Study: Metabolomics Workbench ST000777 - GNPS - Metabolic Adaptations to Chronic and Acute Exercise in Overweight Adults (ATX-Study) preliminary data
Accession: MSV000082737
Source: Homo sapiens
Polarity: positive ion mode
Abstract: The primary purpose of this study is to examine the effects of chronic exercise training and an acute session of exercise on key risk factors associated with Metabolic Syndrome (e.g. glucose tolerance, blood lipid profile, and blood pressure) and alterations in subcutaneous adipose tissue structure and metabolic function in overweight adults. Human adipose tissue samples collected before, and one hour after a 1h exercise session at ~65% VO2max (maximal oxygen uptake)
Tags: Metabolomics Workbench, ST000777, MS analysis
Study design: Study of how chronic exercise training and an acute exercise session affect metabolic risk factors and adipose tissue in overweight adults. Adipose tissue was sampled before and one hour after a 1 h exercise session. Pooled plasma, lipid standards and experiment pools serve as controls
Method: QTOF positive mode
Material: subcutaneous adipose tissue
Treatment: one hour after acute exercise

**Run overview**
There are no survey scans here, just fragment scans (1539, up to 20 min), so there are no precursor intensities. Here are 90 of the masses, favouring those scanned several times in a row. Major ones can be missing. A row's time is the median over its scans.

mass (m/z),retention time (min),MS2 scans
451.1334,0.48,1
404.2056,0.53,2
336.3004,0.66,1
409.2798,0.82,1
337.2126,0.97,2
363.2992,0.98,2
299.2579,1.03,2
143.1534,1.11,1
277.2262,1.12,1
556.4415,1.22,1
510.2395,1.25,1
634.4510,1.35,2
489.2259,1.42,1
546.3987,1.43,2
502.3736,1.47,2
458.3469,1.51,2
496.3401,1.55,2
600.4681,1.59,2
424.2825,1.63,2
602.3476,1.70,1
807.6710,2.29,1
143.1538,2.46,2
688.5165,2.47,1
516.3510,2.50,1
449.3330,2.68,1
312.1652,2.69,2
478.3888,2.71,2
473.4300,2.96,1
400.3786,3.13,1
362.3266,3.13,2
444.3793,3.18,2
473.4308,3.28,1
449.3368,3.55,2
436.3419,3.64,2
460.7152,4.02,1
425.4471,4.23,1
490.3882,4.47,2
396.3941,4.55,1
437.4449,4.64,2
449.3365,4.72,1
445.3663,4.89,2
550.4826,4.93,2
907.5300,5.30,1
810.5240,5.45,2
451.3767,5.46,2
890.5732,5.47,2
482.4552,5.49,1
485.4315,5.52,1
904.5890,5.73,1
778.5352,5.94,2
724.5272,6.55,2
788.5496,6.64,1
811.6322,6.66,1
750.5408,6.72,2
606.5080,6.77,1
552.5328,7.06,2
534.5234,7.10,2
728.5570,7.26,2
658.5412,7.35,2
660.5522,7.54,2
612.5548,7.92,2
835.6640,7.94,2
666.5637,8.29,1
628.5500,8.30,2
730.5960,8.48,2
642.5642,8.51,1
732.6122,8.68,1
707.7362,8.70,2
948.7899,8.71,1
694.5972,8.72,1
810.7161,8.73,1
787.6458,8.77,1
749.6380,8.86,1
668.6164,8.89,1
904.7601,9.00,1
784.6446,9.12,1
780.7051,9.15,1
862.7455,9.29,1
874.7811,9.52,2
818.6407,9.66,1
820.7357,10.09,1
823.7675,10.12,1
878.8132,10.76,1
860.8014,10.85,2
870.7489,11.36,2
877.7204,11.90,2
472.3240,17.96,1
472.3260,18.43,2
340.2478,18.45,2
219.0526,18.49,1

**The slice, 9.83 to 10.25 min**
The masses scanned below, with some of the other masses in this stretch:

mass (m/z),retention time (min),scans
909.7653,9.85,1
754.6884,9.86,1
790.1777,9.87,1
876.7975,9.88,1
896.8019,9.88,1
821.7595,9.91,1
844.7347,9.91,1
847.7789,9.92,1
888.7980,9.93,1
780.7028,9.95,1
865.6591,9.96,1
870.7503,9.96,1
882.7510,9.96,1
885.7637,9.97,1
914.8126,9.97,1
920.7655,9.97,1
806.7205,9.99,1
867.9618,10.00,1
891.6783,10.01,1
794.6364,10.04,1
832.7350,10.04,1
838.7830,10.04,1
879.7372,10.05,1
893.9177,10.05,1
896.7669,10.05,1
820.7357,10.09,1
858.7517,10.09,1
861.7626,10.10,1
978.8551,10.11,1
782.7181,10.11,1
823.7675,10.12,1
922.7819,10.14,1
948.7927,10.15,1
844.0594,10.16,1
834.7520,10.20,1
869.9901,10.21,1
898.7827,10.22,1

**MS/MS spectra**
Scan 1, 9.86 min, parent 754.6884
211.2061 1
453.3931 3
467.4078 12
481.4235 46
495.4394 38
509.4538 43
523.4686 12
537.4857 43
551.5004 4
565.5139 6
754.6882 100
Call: [M+NH4]+ of TG 43:0, C46H88O6 (rule-based lipid annotation).
Peak formulas, by exact mass: 453.3931: C28H53O4+; 467.4078: C29H55O4+; 481.4235: C30H57O4+; 495.4394: C31H59O4+; 537.4857: C34H65O4+; 754.6882: precursor

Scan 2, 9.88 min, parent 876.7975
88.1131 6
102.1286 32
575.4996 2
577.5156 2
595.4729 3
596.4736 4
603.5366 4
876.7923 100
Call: Tentative composition C55H106NO6+. Class: Glycerolipids. This scan alone may not settle the call.
Peak formulas, by exact mass: 603.5366: C39H71O4+; 876.7923: precursor

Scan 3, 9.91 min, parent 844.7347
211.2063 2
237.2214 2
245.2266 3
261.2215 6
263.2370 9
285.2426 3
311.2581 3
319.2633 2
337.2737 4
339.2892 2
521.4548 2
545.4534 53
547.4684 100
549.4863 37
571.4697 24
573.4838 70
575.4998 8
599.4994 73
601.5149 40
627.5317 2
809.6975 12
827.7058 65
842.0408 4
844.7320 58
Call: triacylglycerol; TG 50:4; C53H94O6; [M+NH4]+. Sum composition; the individual chains are not resolved.
Peak formulas, by exact mass: 261.2215: C18H29O+; 263.2370: C18H31O+; 549.4863: C35H65O4+; 571.4697: C37H63O4+; 844.7320: precursor

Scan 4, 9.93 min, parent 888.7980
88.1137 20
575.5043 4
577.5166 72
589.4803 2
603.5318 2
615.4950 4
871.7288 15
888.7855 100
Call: Tentative composition C56H106NO6+. This spectrum alone may not be enough to confirm it.
Peak formulas, by exact mass: 575.5043: C37H67O4+; 577.5166: C37H69O4+

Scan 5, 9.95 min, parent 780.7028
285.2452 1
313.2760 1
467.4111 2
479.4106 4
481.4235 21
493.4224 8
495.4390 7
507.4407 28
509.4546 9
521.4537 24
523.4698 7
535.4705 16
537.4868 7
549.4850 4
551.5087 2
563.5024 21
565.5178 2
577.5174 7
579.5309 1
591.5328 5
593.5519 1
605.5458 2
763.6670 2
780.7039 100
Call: Level 3: TG 45:1 | C48H90O6 | [M+NH4]+. Only the total of carbons and double bonds is known.
Peak formulas, by exact mass: 467.4111: C29H55O4+; 479.4106: C30H55O4+; 481.4235: C30H57O4+; 495.4390: C31H59O4+; 507.4407: C32H59O4+; 509.4546: C32H61O4+; 523.4698: C33H63O4+; 535.4705: C34H63O4+; 537.4868: C34H65O4+; 563.5024: C36H67O4+; 565.5178: C36H69O4+; 577.5174: C37H69O4+; 591.5328: C38H71O4+; 780.7039: precursor

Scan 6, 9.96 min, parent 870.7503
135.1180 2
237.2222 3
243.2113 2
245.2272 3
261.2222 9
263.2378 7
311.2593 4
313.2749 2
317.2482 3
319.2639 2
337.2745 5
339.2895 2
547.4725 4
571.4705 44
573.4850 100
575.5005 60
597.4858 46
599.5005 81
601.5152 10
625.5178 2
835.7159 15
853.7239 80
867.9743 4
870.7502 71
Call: Lipid: TG 52:5 (C55H96O6, [M+NH4]+).
Peak formulas, by exact mass: 261.2222: C18H29O+; 263.2378: C18H31O+; 311.2593: C19H35O3+; 337.2745: C21H37O3+; 547.4725: C35H63O4+; 571.4705: C37H63O4+; 573.4850: C37H65O4+; 597.4858: C39H65O4+; 835.7159: C55H95O5+; 853.7239: C55H97O6+; 870.7502: precursor

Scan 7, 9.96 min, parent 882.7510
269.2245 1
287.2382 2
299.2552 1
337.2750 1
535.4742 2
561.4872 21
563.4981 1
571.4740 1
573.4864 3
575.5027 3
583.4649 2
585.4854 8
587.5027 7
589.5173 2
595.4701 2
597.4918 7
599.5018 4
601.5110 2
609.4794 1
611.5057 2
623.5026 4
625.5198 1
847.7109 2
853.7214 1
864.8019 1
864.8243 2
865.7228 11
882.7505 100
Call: triacylglycerol; TG 53:6; C56H96O6; [M+NH4]+.
Peak formulas, by exact mass: 287.2382: C20H31O+; 337.2750: C21H37O3+; 535.4742: C34H63O4+; 561.4872: C36H65O4+; 571.4740: C37H63O4+; 573.4864: C37H65O4+; 575.5027: C37H67O4+; 585.4854: C38H65O4+; 587.5027: C38H67O4+; 589.5173: C38H69O4+; 595.4701: C39H63O4+; 599.5018: C39H67O4+; 611.5057: C40H67O4+; 623.5026: C41H67O4+; 625.5198: C41H69O4+; 882.7505: precursor

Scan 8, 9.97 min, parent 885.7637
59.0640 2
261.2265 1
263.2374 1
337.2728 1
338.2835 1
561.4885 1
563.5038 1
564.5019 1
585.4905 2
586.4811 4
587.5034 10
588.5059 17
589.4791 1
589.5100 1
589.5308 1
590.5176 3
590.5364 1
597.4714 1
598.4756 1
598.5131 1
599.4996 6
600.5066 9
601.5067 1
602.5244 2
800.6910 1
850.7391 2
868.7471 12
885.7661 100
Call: Tentative composition C55H101N2O6+. Another ion of the same compound would help confirm this.
Peak formulas, by exact mass: 263.2374: C18H31O+; 337.2728: C21H37O3+; 338.2835: C24H36N+; 561.4885: C36H65O4+; 585.4905: C38H65O4+; 586.4811: C37H64NO4+; 587.5034: C38H67O4+; 589.5308: C37H69N2O3+; 590.5176: C37H68NO4+; 590.5364: C34H72NO6+; 599.4996: C34H67N2O6+; 885.7661: precursor

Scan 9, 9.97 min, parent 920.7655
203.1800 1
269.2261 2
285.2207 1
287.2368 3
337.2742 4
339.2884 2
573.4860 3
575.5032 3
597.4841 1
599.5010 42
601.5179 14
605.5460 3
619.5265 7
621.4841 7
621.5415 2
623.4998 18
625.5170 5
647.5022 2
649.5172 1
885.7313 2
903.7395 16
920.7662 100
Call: Level 3: TG 56:8 | C59H98O6 | [M+NH4]+.
Peak formulas, by exact mass: 269.2261: C20H29+; 287.2368: C20H31O+; 337.2742: C21H37O3+; 573.4860: C37H65O4+; 575.5032: C37H67O4+; 599.5010: C39H67O4+; 601.5179: C39H69O4+; 625.5170: C41H69O4+; 647.5022: C43H67O4+; 903.7395: C59H99O6+; 920.7662: precursor

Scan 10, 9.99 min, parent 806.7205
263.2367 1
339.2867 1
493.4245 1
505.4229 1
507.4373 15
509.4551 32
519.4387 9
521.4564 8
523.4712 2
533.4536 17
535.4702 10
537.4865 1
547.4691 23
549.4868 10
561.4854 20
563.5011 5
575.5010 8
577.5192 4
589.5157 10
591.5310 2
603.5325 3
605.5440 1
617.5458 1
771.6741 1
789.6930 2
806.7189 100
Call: triacylglycerol; TG 47:2; C50H92O6; [M+NH4]+. Only the total of carbons and double bonds is known.
Peak formulas, by exact mass: 505.4229: C32H57O4+; 509.4551: C32H61O4+; 519.4387: C33H59O4+; 521.4564: C33H61O4+; 523.4712: C33H63O4+; 535.4702: C34H63O4+; 549.4868: C35H65O4+; 561.4854: C36H65O4+; 563.5011: C36H67O4+; 575.5010: C37H67O4+; 577.5192: C37H69O4+; 603.5325: C39H71O4+; 789.6930: C50H93O6+; 806.7189: precursor

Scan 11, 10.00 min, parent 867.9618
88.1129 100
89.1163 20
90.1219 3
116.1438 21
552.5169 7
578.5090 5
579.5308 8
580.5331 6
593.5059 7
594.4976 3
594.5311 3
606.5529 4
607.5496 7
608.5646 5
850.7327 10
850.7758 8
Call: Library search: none. No formula scored well. Fragments with one fitting formula: 116.1438 C7H18N+, 88.1129 C5H14N+.

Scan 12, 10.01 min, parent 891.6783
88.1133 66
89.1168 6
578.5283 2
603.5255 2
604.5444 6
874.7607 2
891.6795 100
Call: Comes out with scan 6, and together they fit one molecule, C55H96O6, as [M+NH4]+ there and [M+K]+ here. So this ion is probably C55H96KO6+.

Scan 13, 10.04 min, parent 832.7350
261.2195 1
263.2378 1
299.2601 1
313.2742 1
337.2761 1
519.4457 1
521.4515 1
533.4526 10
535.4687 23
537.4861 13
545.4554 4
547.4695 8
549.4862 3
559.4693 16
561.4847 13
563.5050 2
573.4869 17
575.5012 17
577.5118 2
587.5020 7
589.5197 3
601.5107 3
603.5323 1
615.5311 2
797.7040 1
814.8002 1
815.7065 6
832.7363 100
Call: Lipid: TG 49:3 (C52H94O6, [M+NH4]+).
Peak formulas, by exact mass: 263.2378: C18H31O+; 313.2742: C19H37O3+; 537.4861: C34H65O4+; 545.4554: C35H61O4+; 547.4695: C35H63O4+; 549.4862: C35H65O4+; 563.5050: C36H67O4+; 573.4869: C37H65O4+; 575.5012: C37H67O4+; 587.5020: C38H67O4+; 589.5197: C38H69O4+; 603.5323: C39H71O4+; 797.7040: C52H93O5+; 832.7363: precursor

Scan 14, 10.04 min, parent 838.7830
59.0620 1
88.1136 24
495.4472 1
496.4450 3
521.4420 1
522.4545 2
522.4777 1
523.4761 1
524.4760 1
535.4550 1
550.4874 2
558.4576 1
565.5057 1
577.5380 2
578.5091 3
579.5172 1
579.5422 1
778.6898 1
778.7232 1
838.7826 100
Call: Tentative composition C52H104NO6+. This scan alone may not settle the call.

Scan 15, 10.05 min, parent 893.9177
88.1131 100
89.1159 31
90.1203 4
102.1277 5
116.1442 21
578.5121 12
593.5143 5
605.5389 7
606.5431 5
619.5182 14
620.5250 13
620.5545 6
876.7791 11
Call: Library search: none. No formula scored well. Fragments with one fitting formula: 116.1442 C7H18N+, 102.1277 C6H16N+.

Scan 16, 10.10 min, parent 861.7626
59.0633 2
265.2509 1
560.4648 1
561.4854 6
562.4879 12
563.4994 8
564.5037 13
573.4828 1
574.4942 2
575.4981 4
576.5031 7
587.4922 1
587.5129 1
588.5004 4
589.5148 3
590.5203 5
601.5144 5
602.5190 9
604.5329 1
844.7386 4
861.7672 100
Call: Ion formula C53H101N2O6+; adduct and structure open. Another ion of the same compound would help confirm this.

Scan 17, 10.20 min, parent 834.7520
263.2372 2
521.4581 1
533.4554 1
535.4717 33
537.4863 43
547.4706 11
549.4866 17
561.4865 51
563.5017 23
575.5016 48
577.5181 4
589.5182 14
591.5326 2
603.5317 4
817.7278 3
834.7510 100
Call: Lipid: TG 49:2 (C52H96O6, [M+NH4]+). Only the total of carbons and double bonds is known.
Peak formulas, by exact mass: 535.4717: C34H63O4+; 537.4863: C34H65O4+; 547.4706: C35H63O4+; 549.4866: C35H65O4+; 561.4865: C36H65O4+; 563.5017: C36H67O4+; 575.5016: C37H67O4+; 577.5181: C37H69O4+; 589.5182: C38H69O4+; 591.5326: C38H71O4+; 817.7278: C52H97O6+; 834.7510: precursor

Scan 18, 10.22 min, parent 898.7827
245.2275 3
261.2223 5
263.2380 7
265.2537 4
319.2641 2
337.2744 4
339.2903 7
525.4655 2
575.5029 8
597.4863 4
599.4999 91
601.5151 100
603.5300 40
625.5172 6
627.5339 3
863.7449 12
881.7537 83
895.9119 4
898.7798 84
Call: triacylglycerol; TG 54:5; C57H100O6; [M+NH4]+. Only the total of carbons and double bonds is known.
Peak formulas, by exact mass: 261.2223: C18H29O+; 263.2380: C18H31O+; 265.2537: C18H33O+; 337.2744: C21H37O3+; 339.2903: C21H39O3+; 575.5029: C37H67O4+; 597.4863: C39H65O4+; 625.5172: C41H69O4+; 863.7449: C57H99O5+; 898.7798: precursor

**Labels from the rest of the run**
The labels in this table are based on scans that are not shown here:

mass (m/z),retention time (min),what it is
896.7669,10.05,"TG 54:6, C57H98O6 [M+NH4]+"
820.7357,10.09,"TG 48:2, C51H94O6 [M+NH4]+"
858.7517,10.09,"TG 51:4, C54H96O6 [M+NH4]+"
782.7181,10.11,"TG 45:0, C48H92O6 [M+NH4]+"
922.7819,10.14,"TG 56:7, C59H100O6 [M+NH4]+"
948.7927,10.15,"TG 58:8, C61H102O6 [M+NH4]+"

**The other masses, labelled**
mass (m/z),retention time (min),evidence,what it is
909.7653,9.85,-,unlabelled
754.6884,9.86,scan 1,"TG 43:0, C46H88O6 [M+NH4]+"
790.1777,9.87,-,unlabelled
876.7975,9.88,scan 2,tentatively C55H106NO6+
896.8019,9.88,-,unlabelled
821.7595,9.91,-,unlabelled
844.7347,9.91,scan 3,"TG 50:4, C53H94O6 [M+NH4]+"
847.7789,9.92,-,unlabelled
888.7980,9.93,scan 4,tentatively C56H106NO6+
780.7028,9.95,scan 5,"TG 45:1, C48H90O6 [M+NH4]+"
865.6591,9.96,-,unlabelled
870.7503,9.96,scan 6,"TG 52:5, C55H96O6 [M+NH4]+"
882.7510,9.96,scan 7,"TG 53:6, C56H96O6 [M+NH4]+"
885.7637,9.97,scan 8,tentatively C55H101N2O6+
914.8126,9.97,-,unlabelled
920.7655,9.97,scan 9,"TG 56:8, C59H98O6 [M+NH4]+"
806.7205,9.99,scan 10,"TG 47:2, C50H92O6 [M+NH4]+"
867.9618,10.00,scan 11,unlabelled
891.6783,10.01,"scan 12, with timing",probably [M+K]+ of the molecule that gives 870.7503 (TG 52:5)
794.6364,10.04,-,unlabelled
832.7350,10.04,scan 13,"TG 49:3, C52H94O6 [M+NH4]+"
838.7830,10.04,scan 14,tentatively C52H104NO6+
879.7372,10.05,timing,probably [M+H]+ of the molecule that gives 896.7669 (TG 54:6)
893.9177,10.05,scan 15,unlabelled
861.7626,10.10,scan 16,probably C53H101N2O6+
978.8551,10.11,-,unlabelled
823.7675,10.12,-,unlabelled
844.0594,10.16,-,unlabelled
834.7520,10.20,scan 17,"TG 49:2, C52H96O6 [M+NH4]+"
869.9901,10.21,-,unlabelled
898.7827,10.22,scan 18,"TG 54:5, C57H100O6 [M+NH4]+"

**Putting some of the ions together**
- At 9.96 min, 2 masses probably come from one molecule, TG 52:5 (C55H96O6): 870.7503 [M+NH4]+ and 891.6783 [M+K]+.
- At 10.05 min, 2 masses probably come from one molecule, TG 54:6 (C57H98O6): 896.7669 [M+NH4]+ and 879.7372 [M+H]+.